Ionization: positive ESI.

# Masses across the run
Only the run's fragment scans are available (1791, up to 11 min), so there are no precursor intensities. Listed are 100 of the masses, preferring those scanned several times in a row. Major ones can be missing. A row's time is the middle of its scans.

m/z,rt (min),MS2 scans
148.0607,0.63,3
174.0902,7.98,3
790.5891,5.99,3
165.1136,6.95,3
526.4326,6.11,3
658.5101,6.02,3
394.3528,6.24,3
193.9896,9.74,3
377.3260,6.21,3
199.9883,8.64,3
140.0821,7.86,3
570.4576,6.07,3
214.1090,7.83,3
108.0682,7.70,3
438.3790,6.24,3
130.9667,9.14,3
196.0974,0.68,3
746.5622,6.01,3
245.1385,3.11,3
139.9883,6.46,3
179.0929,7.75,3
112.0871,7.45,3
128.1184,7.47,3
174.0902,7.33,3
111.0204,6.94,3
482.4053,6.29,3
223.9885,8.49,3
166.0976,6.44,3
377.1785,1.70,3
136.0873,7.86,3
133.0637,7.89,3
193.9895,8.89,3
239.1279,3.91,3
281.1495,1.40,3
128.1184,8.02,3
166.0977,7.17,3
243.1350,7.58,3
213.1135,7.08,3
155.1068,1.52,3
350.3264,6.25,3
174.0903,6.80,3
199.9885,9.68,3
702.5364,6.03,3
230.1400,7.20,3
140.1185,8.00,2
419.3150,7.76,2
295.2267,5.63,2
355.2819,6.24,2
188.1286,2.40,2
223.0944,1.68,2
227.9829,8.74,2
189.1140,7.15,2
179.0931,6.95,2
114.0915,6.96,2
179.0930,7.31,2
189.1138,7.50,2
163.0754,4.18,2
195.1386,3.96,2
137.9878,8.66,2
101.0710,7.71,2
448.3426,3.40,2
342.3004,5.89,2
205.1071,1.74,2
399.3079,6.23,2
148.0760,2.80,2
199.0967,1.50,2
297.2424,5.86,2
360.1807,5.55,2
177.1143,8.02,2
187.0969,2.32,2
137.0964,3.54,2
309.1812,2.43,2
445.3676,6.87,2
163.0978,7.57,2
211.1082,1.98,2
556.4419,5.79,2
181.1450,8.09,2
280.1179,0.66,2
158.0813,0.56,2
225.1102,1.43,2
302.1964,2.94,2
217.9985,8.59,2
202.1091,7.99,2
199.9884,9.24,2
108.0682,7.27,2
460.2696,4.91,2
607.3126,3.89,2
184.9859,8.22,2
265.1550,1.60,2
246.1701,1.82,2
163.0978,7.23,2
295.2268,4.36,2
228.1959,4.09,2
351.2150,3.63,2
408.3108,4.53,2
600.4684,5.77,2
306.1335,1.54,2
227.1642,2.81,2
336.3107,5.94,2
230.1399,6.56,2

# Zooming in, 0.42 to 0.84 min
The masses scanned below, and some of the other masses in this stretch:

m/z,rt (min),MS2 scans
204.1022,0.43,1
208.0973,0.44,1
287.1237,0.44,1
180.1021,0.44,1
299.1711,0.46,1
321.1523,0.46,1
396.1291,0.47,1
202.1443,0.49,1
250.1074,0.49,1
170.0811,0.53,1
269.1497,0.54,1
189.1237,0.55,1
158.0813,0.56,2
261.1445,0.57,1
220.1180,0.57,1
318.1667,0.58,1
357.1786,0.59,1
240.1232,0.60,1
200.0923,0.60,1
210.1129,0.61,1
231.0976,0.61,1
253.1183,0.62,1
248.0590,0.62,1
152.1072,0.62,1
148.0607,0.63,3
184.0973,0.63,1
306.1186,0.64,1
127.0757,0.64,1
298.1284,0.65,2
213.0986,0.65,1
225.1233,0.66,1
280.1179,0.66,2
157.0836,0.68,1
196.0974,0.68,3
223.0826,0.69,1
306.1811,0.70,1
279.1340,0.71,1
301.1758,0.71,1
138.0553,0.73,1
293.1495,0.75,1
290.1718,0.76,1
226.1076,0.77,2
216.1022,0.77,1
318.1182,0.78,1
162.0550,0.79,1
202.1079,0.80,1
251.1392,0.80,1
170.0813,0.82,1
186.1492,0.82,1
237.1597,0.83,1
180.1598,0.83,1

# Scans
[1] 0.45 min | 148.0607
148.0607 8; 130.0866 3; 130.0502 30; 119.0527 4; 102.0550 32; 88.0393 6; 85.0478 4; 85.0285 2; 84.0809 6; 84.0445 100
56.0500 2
Putatively glutamic acid (C5H9NO4, [M+H]+): NC(CCC(=O)O)C(=O)O.
Fragment ions:
- 148.0607: C5H10NO4+ precursor
- 130.0502: C5H8NO3+ loss of H2O
- 102.0550: C4H8NO2+ loss of CH2O2
- 85.0285: C4H5O2+ loss of CH5NO2
- 84.0445: C4H6NO+ loss of CH2O2 + H2O
- 56.0500: C3H6N+ loss of C2H4O4

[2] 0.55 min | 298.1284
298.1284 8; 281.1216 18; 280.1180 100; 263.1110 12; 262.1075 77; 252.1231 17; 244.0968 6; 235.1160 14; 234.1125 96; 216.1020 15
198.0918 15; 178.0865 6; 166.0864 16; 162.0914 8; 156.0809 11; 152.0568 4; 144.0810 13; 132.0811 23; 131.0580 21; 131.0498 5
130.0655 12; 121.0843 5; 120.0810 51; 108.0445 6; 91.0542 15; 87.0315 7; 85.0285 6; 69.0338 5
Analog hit: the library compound | O=CC(NC(Cc1ccccc1)C(=O)O)C(O)C(O)C(O)CO | [M+H]+ | delta -30.0106 | -CH2O. Likely C14H19NO6, observed as [M+H]+. The formula is firmer than the structure.
Fragment ions:
- 298.1284: C14H20NO6+ precursor
- 280.1180: C14H18NO5+ loss of H2O
- 262.1075: C14H16NO4+ loss of 2 H2O
- 252.1231: C13H18NO4+ loss of CH2O2
- 244.0968: C14H14NO3+ loss of 3 H2O
- 234.1125: C13H16NO3+ loss of CH2O2 + H2O
- 216.1020: C13H14NO2+
- 198.0918: C13H12NO+
- 178.0865: C10H12NO2+ loss of C4H8O4
- 166.0864: C9H12NO2+ loss of C5H8O4
- 162.0914: C10H12NO+ loss of C4H8O5
- 156.0809: C11H10N+
- 144.0810: C10H10N+ loss of C4H10O6
- 132.0811: C9H10N+ loss of C5H10O6
- 131.0498: C9H7O+ loss of C5H13NO5
- 130.0655: C9H8N+ loss of C5H12O6
- 120.0810: C8H10N+ loss of C6H10O6
- 91.0542: C7H7+
- 85.0285: C4H5O2+
- 69.0338: C4H5O+

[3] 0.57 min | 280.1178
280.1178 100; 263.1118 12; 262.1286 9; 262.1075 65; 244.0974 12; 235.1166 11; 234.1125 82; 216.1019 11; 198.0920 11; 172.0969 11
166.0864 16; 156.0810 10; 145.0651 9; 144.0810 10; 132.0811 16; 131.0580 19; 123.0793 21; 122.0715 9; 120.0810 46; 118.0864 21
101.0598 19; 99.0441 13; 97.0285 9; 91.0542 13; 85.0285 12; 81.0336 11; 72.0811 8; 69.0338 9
Appears at about the same time as scan 2, and together they fit one molecule, C14H19NO6, as [M+H]+ there and [M+H-H2O]+ here. So this ion is probably C14H18NO5+.
Fragment ions:
- 280.1178: C14H18NO5+ precursor
- 262.1075: C14H16NO4+ loss of H2O
- 244.0974: C14H14NO3+ loss of 2 H2O
- 234.1125: C13H16NO3+ loss of CH2O2
- 216.1019: C13H14NO2+ loss of CH2O2 + H2O
- 198.0920: C13H12NO+
- 172.0969: C8H14NO3+ loss of C6H4O2
- 166.0864: C9H12NO2+ loss of C5H6O3
- 156.0810: C11H10N+ loss of C3H8O5
- 145.0651: C10H9O+ loss of C4H9NO4
- 144.0810: C10H10N+ loss of C4H8O5
- 132.0811: C9H10N+ loss of C5H8O5
- 120.0810: C8H10N+ loss of C6H8O5
- 118.0864: C5H12NO2+ loss of C9H6O3
- 101.0598: C5H9O2+ loss of C9H9NO3
- 99.0441: C5H7O2+ loss of C9H11NO3
- 97.0285: C5H5O2+ loss of C9H13NO3
- 91.0542: C7H7+ loss of C7H11NO5
- 85.0285: C4H5O2+ loss of C10H13NO3
- 81.0336: C5H5O+ loss of C9H13NO4
- 72.0811: C4H10N+
- 69.0338: C4H5O+

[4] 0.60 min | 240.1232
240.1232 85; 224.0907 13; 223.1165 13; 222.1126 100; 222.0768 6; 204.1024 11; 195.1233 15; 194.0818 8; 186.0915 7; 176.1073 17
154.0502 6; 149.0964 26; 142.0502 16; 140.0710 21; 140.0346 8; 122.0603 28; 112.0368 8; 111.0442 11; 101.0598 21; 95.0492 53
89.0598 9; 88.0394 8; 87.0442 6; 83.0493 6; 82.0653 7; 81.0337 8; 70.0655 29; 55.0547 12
Likely formula C12H17NO4 ([M+H]+, ion C12H18NO4+). (p = 0.92).
Fragment ions:
- 240.1232: C12H18NO4+ precursor
- 222.1126: C12H16NO3+ loss of H2O
- 204.1024: C12H14NO2+ loss of 2 H2O
- 194.0818: C10H12NO3+ loss of C2H6O
- 186.0915: C12H12NO+ loss of 3 H2O
- 176.1073: C11H14NO+ loss of CH2O2 + H2O
- 154.0502: C7H8NO3+ loss of C5H10O
- 149.0964: C10H13O+ loss of C2H5NO3
- 142.0502: C6H8NO3+ loss of C6H10O
- 140.0710: C7H10NO2+ loss of C5H8O2
- 140.0346: C6H6NO3+ loss of C6H12O
- 122.0603: C7H8NO+ loss of C5H10O3
- 111.0442: C6H7O2+ loss of C6H11NO2
- 101.0598: C5H9O2+ loss of C7H9NO2
- 95.0492: C6H7O+ loss of C6H11NO3
- 89.0598: C4H9O2+ loss of C8H9NO2
- 88.0394: C3H6NO2+ loss of C9H12O2
- 87.0442: C4H7O2+ loss of C8H11NO2
- 83.0493: C5H7O+ loss of C7H11NO3
- 82.0653: C5H8N+ loss of C7H10O4
- 81.0337: C5H5O+ loss of C7H13NO3
- 70.0655: C4H8N+ loss of C8H10O4
- 55.0547: C4H7+ loss of C8H11NO4

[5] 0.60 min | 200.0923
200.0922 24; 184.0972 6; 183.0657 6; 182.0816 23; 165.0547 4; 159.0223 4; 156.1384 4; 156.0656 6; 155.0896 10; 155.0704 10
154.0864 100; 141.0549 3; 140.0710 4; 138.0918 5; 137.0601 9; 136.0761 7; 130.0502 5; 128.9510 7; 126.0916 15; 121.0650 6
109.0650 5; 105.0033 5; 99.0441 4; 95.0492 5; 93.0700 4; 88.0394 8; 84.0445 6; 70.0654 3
Best ion formula, uncertain: C9H14NO4+. (p = 0.89).
Fragment ions:
- 200.0922: C9H14NO4+ precursor
- 183.0657: C9H11O4+ loss of NH3
- 182.0816: C9H12NO3+ loss of H2O
- 156.0656: C7H10NO3+ loss of C2H4O
- 155.0704: C8H11O3+ loss of CH3NO
- 154.0864: C8H12NO2+ loss of CH2O2
- 138.0918: C8H12NO+ loss of CH2O3
- 137.0601: C8H9O2+ loss of CH5NO2
- 136.0761: C8H10NO+ loss of CH2O2 + H2O
- 130.0502: C5H8NO3+ loss of C4H6O
- 126.0916: C7H12NO+ loss of C2H2O3
- 121.0650: C8H9O+ loss of CH5NO3
- 109.0650: C7H9O+ loss of C2H5NO3
- 95.0492: C6H7O+ loss of C3H7NO3
- 93.0700: C7H9+ loss of C2H5NO4
- 88.0394: C3H6NO2+ loss of C6H8O2
- 84.0445: C4H6NO+ loss of C5H8O3

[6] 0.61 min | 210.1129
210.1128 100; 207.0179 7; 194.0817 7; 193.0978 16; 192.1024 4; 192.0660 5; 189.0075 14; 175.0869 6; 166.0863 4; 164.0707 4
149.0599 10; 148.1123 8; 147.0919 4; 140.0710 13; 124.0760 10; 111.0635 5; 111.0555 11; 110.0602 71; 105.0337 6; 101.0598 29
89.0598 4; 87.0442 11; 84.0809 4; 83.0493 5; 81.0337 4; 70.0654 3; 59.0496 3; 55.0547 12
Ion formula C11H16NO3+; adduct and structure open. (p = 0.97).
Fragment ions:
- 210.1128: C11H16NO3+ precursor
- 194.0817: C10H12NO3+ loss of CH4
- 192.1024: C11H14NO2+ loss of H2O
- 166.0863: C9H12NO2+ loss of C2H4O
- 164.0707: C9H10NO2+ loss of C2H6O
- 149.0599: C9H9O2+ loss of C2H7NO
- 148.1123: C10H14N+ loss of CH2O3
- 140.0710: C7H10NO2+ loss of C4H6O
- 124.0760: C7H10NO+ loss of C4H6O2
- 110.0602: C6H8NO+ loss of C5H8O2
- 105.0337: C7H5O+ loss of C4H11NO2
- 101.0598: C5H9O2+ loss of C6H7NO
- 87.0442: C4H7O2+ loss of C7H9NO
- 84.0809: C5H10N+ loss of C6H6O3
- 83.0493: C5H7O+ loss of C6H9NO2
- 81.0337: C5H5O+ loss of C6H11NO2
- 70.0654: C4H8N+ loss of C7H8O3
- 59.0496: C3H7O+ loss of C8H9NO2
- 55.0547: C4H7+ loss of C7H9NO3

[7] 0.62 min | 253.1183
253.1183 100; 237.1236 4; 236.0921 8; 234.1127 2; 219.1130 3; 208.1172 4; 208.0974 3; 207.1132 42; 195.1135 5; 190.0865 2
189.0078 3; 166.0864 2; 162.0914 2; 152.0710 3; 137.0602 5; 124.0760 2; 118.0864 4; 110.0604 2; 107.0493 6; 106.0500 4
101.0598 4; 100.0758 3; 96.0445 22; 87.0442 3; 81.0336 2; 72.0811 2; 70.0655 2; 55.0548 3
Ion formula C12H17N2O4+; adduct and structure open. (p = 1.00).
Fragment ions:
- 253.1183: C12H17N2O4+ precursor
- 236.0921: C12H14NO4+ loss of NH3
- 208.0974: C11H14NO3+ loss of CH3NO
- 207.1132: C11H15N2O2+ loss of CH2O2
- 195.1135: C10H15N2O2+ loss of C2H2O2
- 190.0865: C11H12NO2+ loss of CH5NO2
- 166.0864: C9H12NO2+ loss of C3H5NO2
- 162.0914: C10H12NO+ loss of C2H5NO3
- 152.0710: C8H10NO2+ loss of C4H7NO2
- 137.0602: C8H9O2+ loss of C4H8N2O2
- 124.0760: C7H10NO+ loss of C5H7NO3
- 118.0864: C5H12NO2+ loss of C7H5NO2
- 110.0604: C6H8NO+ loss of C6H9NO3
- 107.0493: C7H7O+ loss of C5H10N2O3
- 106.0500: C3H8NO3+ loss of C9H9NO
- 101.0598: C5H9O2+ loss of C7H8N2O2
- 100.0758: C5H10NO+ loss of C7H7NO3
- 96.0445: C5H6NO+ loss of C7H11NO3
- 87.0442: C4H7O2+ loss of C8H10N2O2
- 81.0336: C5H5O+ loss of C7H12N2O3
- 72.0811: C4H10N+ loss of C8H7NO4
- 70.0655: C4H8N+ loss of C8H9NO4
- 55.0548: C4H7+ loss of C8H10N2O4

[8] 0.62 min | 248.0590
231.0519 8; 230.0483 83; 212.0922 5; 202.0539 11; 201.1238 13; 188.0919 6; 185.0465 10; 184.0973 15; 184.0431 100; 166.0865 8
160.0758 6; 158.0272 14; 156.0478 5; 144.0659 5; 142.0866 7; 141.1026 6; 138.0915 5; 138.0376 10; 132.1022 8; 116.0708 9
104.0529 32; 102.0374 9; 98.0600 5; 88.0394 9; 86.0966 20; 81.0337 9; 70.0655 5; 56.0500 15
Likely formula C9H13NO5S ([M+H]+, ion C9H14NO5S+). (p = 0.90).
Fragment ions:
- 230.0483: C9H12NO4S+ loss of H2O
- 202.0539: C8H12NO3S+ loss of CH2O2
- 188.0919: C8H14NO4+ loss of COS
- 184.0973: C9H14NO3+ loss of O2S
- 184.0431: C8H10NO2S+ loss of CH2O2 + H2O
- 166.0865: C9H12NO2+ loss of H2O3S
- 158.0272: C6H8NO2S+ loss of C3H6O3
- 156.0478: C7H10NOS+ loss of C2H4O4
- 144.0659: C6H10NO3+ loss of C3H4O2S
- 142.0866: C7H12NO2+ loss of C2H2O3S
- 138.0915: C8H12NO+ loss of CH2O4S
- 138.0376: C7H8NS+ loss of C2H6O5
- 132.1022: C6H14NO2+ loss of C3O3S
- 116.0708: C5H10NO2+ loss of C4H4O3S
- 104.0529: C4H10NS+ loss of C5H4O5
- 102.0374: C4H8NS+ loss of C5H6O5
- 98.0600: C5H8NO+ loss of C4H6O4S
- 88.0394: C3H6NO2+ loss of C6H8O3S
- 86.0966: C5H12N+ loss of C4H2O5S
- 81.0337: C5H5O+ loss of C4H9NO4S
- 70.0655: C4H8N+ loss of C5H6O5S
- 56.0500: C3H6N+ loss of C6H8O5S
Ranked candidates for C9H13NO5S [M+H]+:
- CSCCC(NC(=O)C=CC(=O)O)C(=O)O: 0.33
- C=C(C(=O)O)C(=O)NC(CCSC)C(=O)O (in silico): 0.04
- something else: 0.63

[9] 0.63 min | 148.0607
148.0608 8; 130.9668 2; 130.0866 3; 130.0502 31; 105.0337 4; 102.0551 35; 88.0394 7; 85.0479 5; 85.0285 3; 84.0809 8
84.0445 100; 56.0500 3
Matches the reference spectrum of glutamic acid. Formula C5H9NO4, ion [M+H]+, structure NC(CCC(=O)O)C(=O)O.
Fragment ions:
- 148.0608: C5H10NO4+ precursor
- 130.0502: C5H8NO3+ loss of H2O
- 102.0551: C4H8NO2+ loss of CH2O2
- 85.0285: C4H5O2+ loss of CH5NO2
- 84.0445: C4H6NO+ loss of CH2O2 + H2O
- 56.0500: C3H6N+ loss of C2H4O4

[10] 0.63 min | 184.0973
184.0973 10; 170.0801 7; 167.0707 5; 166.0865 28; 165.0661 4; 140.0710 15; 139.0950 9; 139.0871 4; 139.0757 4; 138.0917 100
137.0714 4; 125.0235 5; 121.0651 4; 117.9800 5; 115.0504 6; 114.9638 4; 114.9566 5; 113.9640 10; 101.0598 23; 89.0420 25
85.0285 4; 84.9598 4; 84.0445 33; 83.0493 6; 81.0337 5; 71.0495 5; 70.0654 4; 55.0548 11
Ion formula C9H14NO3+; adduct and structure open. (p = 0.98).
Fragment ions:
- 184.0973: C9H14NO3+ precursor
- 167.0707: C9H11O3+ loss of NH3
- 166.0865: C9H12NO2+ loss of H2O
- 140.0710: C7H10NO2+ loss of C2H4O
- 138.0917: C8H12NO+ loss of CH2O2
- 125.0235: C6H5O3+ loss of C3H9N
- 101.0598: C5H9O2+ loss of C4H5NO
- 84.0445: C4H6NO+ loss of C5H8O2
- 83.0493: C5H7O+ loss of C4H7NO2
- 81.0337: C5H5O+ loss of C4H9NO2
- 71.0495: C4H7O+ loss of C5H7NO2
- 70.0654: C4H8N+ loss of C5H6O3
- 55.0548: C4H7+ loss of C5H7NO3

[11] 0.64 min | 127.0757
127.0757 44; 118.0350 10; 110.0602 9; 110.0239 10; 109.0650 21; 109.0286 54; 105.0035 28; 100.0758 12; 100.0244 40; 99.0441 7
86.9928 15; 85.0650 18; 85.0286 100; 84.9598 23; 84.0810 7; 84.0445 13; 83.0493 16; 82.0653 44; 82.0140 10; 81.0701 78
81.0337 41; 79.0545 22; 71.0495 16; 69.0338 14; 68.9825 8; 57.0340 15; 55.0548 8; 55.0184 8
Ion formula C7H11O2+; adduct and structure open. (p = 1.00).
Fragment ions:
- 127.0757: C7H11O2+ precursor
- 109.0650: C7H9O+ loss of H2O
- 99.0441: C5H7O2+ loss of C2H4
- 85.0650: C5H9O+ loss of C2H2O
- 85.0286: C4H5O2+ loss of C3H6
- 83.0493: C5H7O+ loss of C2H4O
- 81.0701: C6H9+ loss of CH2O2
- 81.0337: C5H5O+ loss of C2H6O
- 79.0545: C6H7+ loss of CH4O2
- 71.0495: C4H7O+ loss of C3H4O
- 69.0338: C4H5O+ loss of C3H6O
- 57.0340: C3H5O+ loss of C4H6O
- 55.0548: C4H7+ loss of C3H4O2
- 55.0184: C3H3O+ loss of C4H8O

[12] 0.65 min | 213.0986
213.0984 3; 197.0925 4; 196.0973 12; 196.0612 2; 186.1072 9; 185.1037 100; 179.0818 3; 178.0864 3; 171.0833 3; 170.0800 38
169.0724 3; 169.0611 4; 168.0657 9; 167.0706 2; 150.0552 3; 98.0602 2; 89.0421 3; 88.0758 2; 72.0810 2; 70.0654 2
Likely formula C8H12N4O3 ([M+H]+, ion C8H13N4O3+). (p = 0.93).
Fragment ions:
- 213.0984: C8H13N4O3+ precursor
- 185.1037: C7H13N4O2+ loss of CO
- 170.0800: C6H10N4O2+•
Ranked candidates for C8H12N4O3 [M+H]+:
- CN(C=O)c1c(N)n(C)c(=O)n(C)c1=O: 0.48
- something else: 0.52

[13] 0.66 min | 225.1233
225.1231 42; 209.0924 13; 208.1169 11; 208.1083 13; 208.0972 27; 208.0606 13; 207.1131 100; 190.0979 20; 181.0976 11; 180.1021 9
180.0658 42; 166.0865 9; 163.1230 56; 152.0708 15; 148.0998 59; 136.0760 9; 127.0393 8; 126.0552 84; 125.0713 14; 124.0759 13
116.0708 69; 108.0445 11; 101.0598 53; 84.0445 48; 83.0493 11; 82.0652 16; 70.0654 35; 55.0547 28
Likely formula C11H16N2O3 ([M+H]+, ion C11H17N2O3+). (p = 0.83).
Fragment ions:
- 225.1231: C11H17N2O3+ precursor
- 209.0924: C10H13N2O3+ loss of CH4
- 208.0972: C11H14NO3+ loss of NH3
- 207.1131: C11H15N2O2+ loss of H2O
- 181.0976: C9H13N2O2+ loss of C2H4O
- 180.1021: C10H14NO2+ loss of CH3NO
- 180.0658: C9H10NO3+ loss of C2H7N
- 166.0865: C9H12NO2+ loss of C2H5NO
- 163.1230: C10H15N2+ loss of CH2O3
- 152.0708: C8H10NO2+ loss of C3H7NO
- 148.0998: C9H12N2+•
- 136.0760: C8H10NO+ loss of C3H7NO2
- 127.0393: C6H7O3+ loss of C5H10N2
- 126.0552: C6H8NO2+ loss of C5H9NO
- 125.0713: C6H9N2O+ loss of C5H8O2
- 124.0759: C7H10NO+ loss of C4H7NO2
- 116.0708: C5H10NO2+ loss of C6H7NO
- 108.0445: C6H6NO+ loss of C5H11NO2
- 101.0598: C5H9O2+ loss of C6H8N2O
- 84.0445: C4H6NO+ loss of C7H11NO2
- 83.0493: C5H7O+ loss of C6H10N2O2
- 82.0652: C5H8N+ loss of C6H9NO3
- 70.0654: C4H8N+ loss of C7H9NO3
- 55.0547: C4H7+ loss of C7H10N2O3

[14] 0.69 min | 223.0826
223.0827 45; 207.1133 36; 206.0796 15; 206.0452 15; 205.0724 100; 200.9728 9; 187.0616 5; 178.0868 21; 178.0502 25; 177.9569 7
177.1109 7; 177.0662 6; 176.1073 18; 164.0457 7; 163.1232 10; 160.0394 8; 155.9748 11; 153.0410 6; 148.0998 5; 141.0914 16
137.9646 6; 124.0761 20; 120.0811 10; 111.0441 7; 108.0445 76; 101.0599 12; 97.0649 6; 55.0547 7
Likely formula C9H10N4O3 ([M+H]+, ion C9H11N4O3+). (p = 0.91).
Fragment ions:
- 223.0827: C9H11N4O3+ precursor
- 206.0796: C9H10N4O2+•
- 205.0724: C9H9N4O2+ loss of H2O
- 187.0616: C9H7N4O+ loss of 2 H2O
- 164.0457: C7H6N3O2+ loss of C2H5NO
- 153.0410: C5H5N4O2+ loss of C4H6O
- 124.0761: C7H10NO+ loss of C2HN3O2
- 120.0811: C8H10N+ loss of CHN3O3
- 111.0441: C6H7O2+ loss of C3H4N4O
- 108.0445: C6H6NO+ loss of C3H5N3O2
- 101.0599: C5H9O2+ loss of C4H2N4O
- 97.0649: C6H9O+ loss of C3H2N4O2
- 55.0547: C4H7+ loss of C5H4N4O3

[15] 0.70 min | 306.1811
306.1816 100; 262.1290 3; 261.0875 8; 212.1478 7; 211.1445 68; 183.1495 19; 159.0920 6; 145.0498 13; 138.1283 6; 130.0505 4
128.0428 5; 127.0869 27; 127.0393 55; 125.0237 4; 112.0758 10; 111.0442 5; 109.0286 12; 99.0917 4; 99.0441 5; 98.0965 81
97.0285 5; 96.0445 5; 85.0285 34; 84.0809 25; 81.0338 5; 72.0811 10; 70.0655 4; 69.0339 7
Candidate ion formulas, none certain: C16H24N3O3+, score 0.57. If C16H24N3O3+: assigned ions: 211.1445 C11H19N2O2+, 183.1495 C10H19N2O+, 159.0920 C10H11N2+, 138.1283 C9H16N+, 130.0505 C5H8NO3+, 127.0869 C6H11N2O+, 127.0393 C6H7O3+, 125.0237 C6H5O3+, 112.0758 C6H10NO+, 111.0442 C6H7O2+, 109.0286 C6H5O2+, 99.0917 C5H11N2+, 99.0441 C5H7O2+, 98.0965 C6H12N+, 97.0285 C5H5O2+, 96.0445 C5H6NO+, 85.0285 C4H5O2+, 84.0809 C5H10N+, 81.0338 C5H5O+, 72.0811 C4H10N+, 70.0655 C4H8N+, 69.0339 C4H5O+.

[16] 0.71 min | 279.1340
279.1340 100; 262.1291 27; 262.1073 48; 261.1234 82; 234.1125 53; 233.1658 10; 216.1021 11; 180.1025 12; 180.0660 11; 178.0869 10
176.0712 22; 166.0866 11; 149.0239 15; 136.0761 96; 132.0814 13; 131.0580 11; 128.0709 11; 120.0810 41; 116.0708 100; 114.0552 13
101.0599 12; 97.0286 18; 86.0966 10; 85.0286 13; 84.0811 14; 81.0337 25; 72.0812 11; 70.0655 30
Likely formula C14H18N2O4 ([M+H]+, ion C14H19N2O4+). (p = 0.94).
Fragment ions:
- 279.1340: C14H19N2O4+ precursor
- 262.1073: C14H16NO4+ loss of NH3
- 261.1234: C14H17N2O3+ loss of H2O
- 234.1125: C13H16NO3+ loss of CH3NO
- 216.1021: C13H14NO2+ loss of CH5NO2
- 180.1025: C10H14NO2+ loss of C4H5NO2
- 180.0660: C9H10NO3+ loss of C5H9NO
- 178.0869: C10H12NO2+ loss of C4H7NO2
- 176.0712: C10H10NO2+ loss of C4H9NO2
- 166.0866: C9H12NO2+ loss of C5H7NO2
- 149.0239: C8H5O3+ loss of C6H14N2O
- 136.0761: C8H10NO+ loss of C6H9NO3
- 132.0814: C9H10N+ loss of C5H9NO4
- 128.0709: C6H10NO2+ loss of C8H9NO2
- 120.0810: C8H10N+ loss of C6H9NO4
- 116.0708: C5H10NO2+ loss of C9H9NO2
- 114.0552: C5H8NO2+ loss of C9H11NO2
- 101.0599: C5H9O2+ loss of C9H10N2O2
- 97.0286: C5H5O2+ loss of C9H14N2O2
- 86.0966: C5H12N+ loss of C9H7NO4
- 85.0286: C4H5O2+ loss of C10H14N2O2
- 84.0811: C5H10N+ loss of C9H9NO4
- 81.0337: C5H5O+ loss of C9H14N2O3
- 72.0812: C4H10N+
- 70.0655: C4H8N+

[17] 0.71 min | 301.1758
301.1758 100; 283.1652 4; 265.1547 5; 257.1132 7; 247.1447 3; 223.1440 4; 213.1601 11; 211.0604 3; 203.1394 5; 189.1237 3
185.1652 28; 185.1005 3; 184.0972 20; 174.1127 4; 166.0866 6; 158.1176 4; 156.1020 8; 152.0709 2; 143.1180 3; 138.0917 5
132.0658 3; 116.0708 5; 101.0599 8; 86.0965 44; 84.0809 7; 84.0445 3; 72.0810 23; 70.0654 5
Ion formula C14H25N2O5+; adduct and structure open. (p = 0.93).
Fragment ions:
- 301.1758: C14H25N2O5+ precursor
- 283.1652: C14H23N2O4+ loss of H2O
- 265.1547: C14H21N2O3+ loss of 2 H2O
- 257.1132: C11H17N2O5+ loss of C3H8
- 247.1447: C14H19N2O2+ loss of 3 H2O
- 223.1440: C12H19N2O2+ loss of C2H6O3
- 213.1601: C11H21N2O2+ loss of C3H4O3
- 203.1394: C9H19N2O3+ loss of C5H6O2
- 189.1237: C8H17N2O3+ loss of C6H8O2
- 185.1652: C10H21N2O+ loss of C4H4O4
- 184.0972: C9H14NO3+ loss of C5H11NO2
- 174.1127: C8H16NO3+ loss of C6H9NO2
- 166.0866: C9H12NO2+ loss of C5H13NO3
- 158.1176: C8H16NO2+ loss of C6H9NO3
- 156.1020: C8H14NO2+ loss of C6H11NO3
- 152.0709: C8H10NO2+ loss of C6H15NO3
- 143.1180: C7H15N2O+ loss of C7H10O4
- 138.0917: C8H12NO+ loss of C6H13NO4
- 132.0658: C5H10NO3+ loss of C9H15NO2
- 116.0708: C5H10NO2+ loss of C9H15NO3
- 101.0599: C5H9O2+
- 86.0965: C5H12N+
- 84.0809: C5H10N+
- 84.0445: C4H6NO+
- 72.0810: C4H10N+
- 70.0654: C4H8N+

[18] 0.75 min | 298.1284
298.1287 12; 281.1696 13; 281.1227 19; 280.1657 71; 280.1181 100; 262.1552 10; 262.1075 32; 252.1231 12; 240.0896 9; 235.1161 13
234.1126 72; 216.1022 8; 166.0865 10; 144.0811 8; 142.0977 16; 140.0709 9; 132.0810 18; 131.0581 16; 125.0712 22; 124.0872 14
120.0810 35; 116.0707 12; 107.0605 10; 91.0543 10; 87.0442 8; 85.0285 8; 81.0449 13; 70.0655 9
Likely formula C14H19NO6 ([M+H]+, ion C14H20NO6+). (p = 0.92).
Fragment ions:
- 298.1287: C14H20NO6+ precursor
- 280.1181: C14H18NO5+ loss of H2O
- 262.1075: C14H16NO4+ loss of 2 H2O
- 252.1231: C13H18NO4+ loss of CH2O2
- 234.1126: C13H16NO3+ loss of CH2O2 + H2O
- 216.1022: C13H14NO2+
- 166.0865: C9H12NO2+ loss of C5H8O4
- 144.0811: C10H10N+ loss of C4H10O6
- 140.0709: C7H10NO2+ loss of C7H10O4
- 132.0810: C9H10N+ loss of C5H10O6
- 120.0810: C8H10N+ loss of C6H10O6
- 116.0707: C5H10NO2+ loss of C9H10O4
- 91.0543: C7H7+
- 87.0442: C4H7O2+
- 85.0285: C4H5O2+
- 70.0655: C4H8N+
Ranked candidates for C14H19NO6 [M+H]+:
- O=C(O)C(Cc1ccccc1)NCC1(O)OCC(O)C1O: 0.08
- O=C(O)C(Cc1ccccc1)NCC(=O)C(O)C(O)CO: 0.06
- something else: 0.86

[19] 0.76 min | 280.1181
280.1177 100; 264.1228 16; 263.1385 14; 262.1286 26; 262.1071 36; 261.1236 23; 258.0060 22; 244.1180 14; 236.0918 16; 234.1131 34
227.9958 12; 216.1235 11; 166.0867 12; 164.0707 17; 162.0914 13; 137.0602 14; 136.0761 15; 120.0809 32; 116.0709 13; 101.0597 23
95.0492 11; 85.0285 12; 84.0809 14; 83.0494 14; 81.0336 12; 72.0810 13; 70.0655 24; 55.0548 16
This mass peaks at the same time as that of scan 2, and together they fit one molecule, C14H19NO6, as [M+H]+ there and [M+H-H2O]+ here. The ion is then C14H18NO5+.
Fragment ions:
- 280.1177: C14H18NO5+ precursor
- 262.1071: C14H16NO4+ loss of H2O
- 236.0918: C12H14NO4+ loss of C2H4O
- 234.1131: C13H16NO3+ loss of CH2O2
- 166.0867: C9H12NO2+ loss of C5H6O3
- 164.0707: C9H10NO2+ loss of C5H8O3
- 162.0914: C10H12NO+ loss of C4H6O4
- 137.0602: C8H9O2+ loss of C6H9NO3
- 136.0761: C8H10NO+ loss of C6H8O4
- 120.0809: C8H10N+ loss of C6H8O5
- 116.0709: C5H10NO2+ loss of C9H8O3
- 101.0597: C5H9O2+ loss of C9H9NO3
- 95.0492: C6H7O+ loss of C8H11NO4
- 85.0285: C4H5O2+ loss of C10H13NO3
- 84.0809: C5H10N+ loss of C9H8O5
- 83.0494: C5H7O+ loss of C9H11NO4
- 81.0336: C5H5O+ loss of C9H13NO4
- 72.0810: C4H10N+
- 70.0655: C4H8N+
- 55.0548: C4H7+

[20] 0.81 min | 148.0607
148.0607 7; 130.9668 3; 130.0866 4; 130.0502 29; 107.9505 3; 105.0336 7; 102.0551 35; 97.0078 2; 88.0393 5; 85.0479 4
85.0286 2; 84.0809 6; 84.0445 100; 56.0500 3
Level 2: glutamic acid | C5H9NO4 | [M+H]+ | NC(CCC(=O)O)C(=O)O.
Fragment ions:
- 148.0607: C5H10NO4+ precursor
- 130.0502: C5H8NO3+ loss of H2O
- 102.0551: C4H8NO2+ loss of CH2O2
- 85.0286: C4H5O2+ loss of CH5NO2
- 84.0445: C4H6NO+ loss of CH2O2 + H2O
- 56.0500: C3H6N+ loss of C2H4O4

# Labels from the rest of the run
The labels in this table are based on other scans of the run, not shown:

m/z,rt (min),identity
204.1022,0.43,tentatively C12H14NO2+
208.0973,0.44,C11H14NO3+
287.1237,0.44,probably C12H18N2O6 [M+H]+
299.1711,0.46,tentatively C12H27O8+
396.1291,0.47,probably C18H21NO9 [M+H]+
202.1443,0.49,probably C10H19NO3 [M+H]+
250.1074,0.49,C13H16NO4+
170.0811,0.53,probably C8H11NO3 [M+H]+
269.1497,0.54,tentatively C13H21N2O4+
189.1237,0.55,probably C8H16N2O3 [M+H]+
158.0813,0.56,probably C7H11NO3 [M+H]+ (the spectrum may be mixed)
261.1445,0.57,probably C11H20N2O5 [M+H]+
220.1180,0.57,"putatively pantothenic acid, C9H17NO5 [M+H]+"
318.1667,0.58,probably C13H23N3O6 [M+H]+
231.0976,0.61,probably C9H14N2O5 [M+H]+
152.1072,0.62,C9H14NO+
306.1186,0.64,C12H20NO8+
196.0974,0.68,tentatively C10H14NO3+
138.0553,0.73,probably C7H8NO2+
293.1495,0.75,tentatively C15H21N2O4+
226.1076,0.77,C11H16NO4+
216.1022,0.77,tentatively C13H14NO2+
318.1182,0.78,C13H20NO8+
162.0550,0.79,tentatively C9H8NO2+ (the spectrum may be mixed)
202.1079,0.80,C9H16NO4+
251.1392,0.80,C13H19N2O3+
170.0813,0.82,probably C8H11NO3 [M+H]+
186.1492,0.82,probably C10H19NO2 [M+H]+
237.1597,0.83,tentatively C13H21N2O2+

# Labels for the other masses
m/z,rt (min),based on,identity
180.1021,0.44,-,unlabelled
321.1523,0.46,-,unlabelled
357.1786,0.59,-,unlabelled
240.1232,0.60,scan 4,probably C12H17NO4 [M+H]+
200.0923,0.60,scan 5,tentatively C9H14NO4+
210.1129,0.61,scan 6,C11H16NO3+
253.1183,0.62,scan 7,C12H17N2O4+
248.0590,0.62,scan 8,probably C9H13NO5S [M+H]+
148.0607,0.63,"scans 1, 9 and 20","putatively glutamic acid, C5H9NO4 [M+H]+"
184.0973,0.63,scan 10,C9H14NO3+
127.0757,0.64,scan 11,C7H11O2+
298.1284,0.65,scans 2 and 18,probably C14H19NO6 [M+H]+
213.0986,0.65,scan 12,probably C8H12N4O3 [M+H]+
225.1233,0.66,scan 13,probably C11H16N2O3 [M+H]+
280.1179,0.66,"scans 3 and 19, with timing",probably [M+H-H2O]+ of the molecule that gives 298.1284 (C14H19NO6)
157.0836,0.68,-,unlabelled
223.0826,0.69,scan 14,probably C9H10N4O3 [M+H]+
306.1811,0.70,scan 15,unlabelled
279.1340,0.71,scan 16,probably C14H18N2O4 [M+H]+
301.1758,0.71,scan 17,C14H25N2O5+
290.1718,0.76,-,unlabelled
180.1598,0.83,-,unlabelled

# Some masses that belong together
- At 0.65 min, 2 masses probably come from one molecule, C14H19NO6: 298.1284 [M+H]+ and 280.1179 [M+H-H2O]+.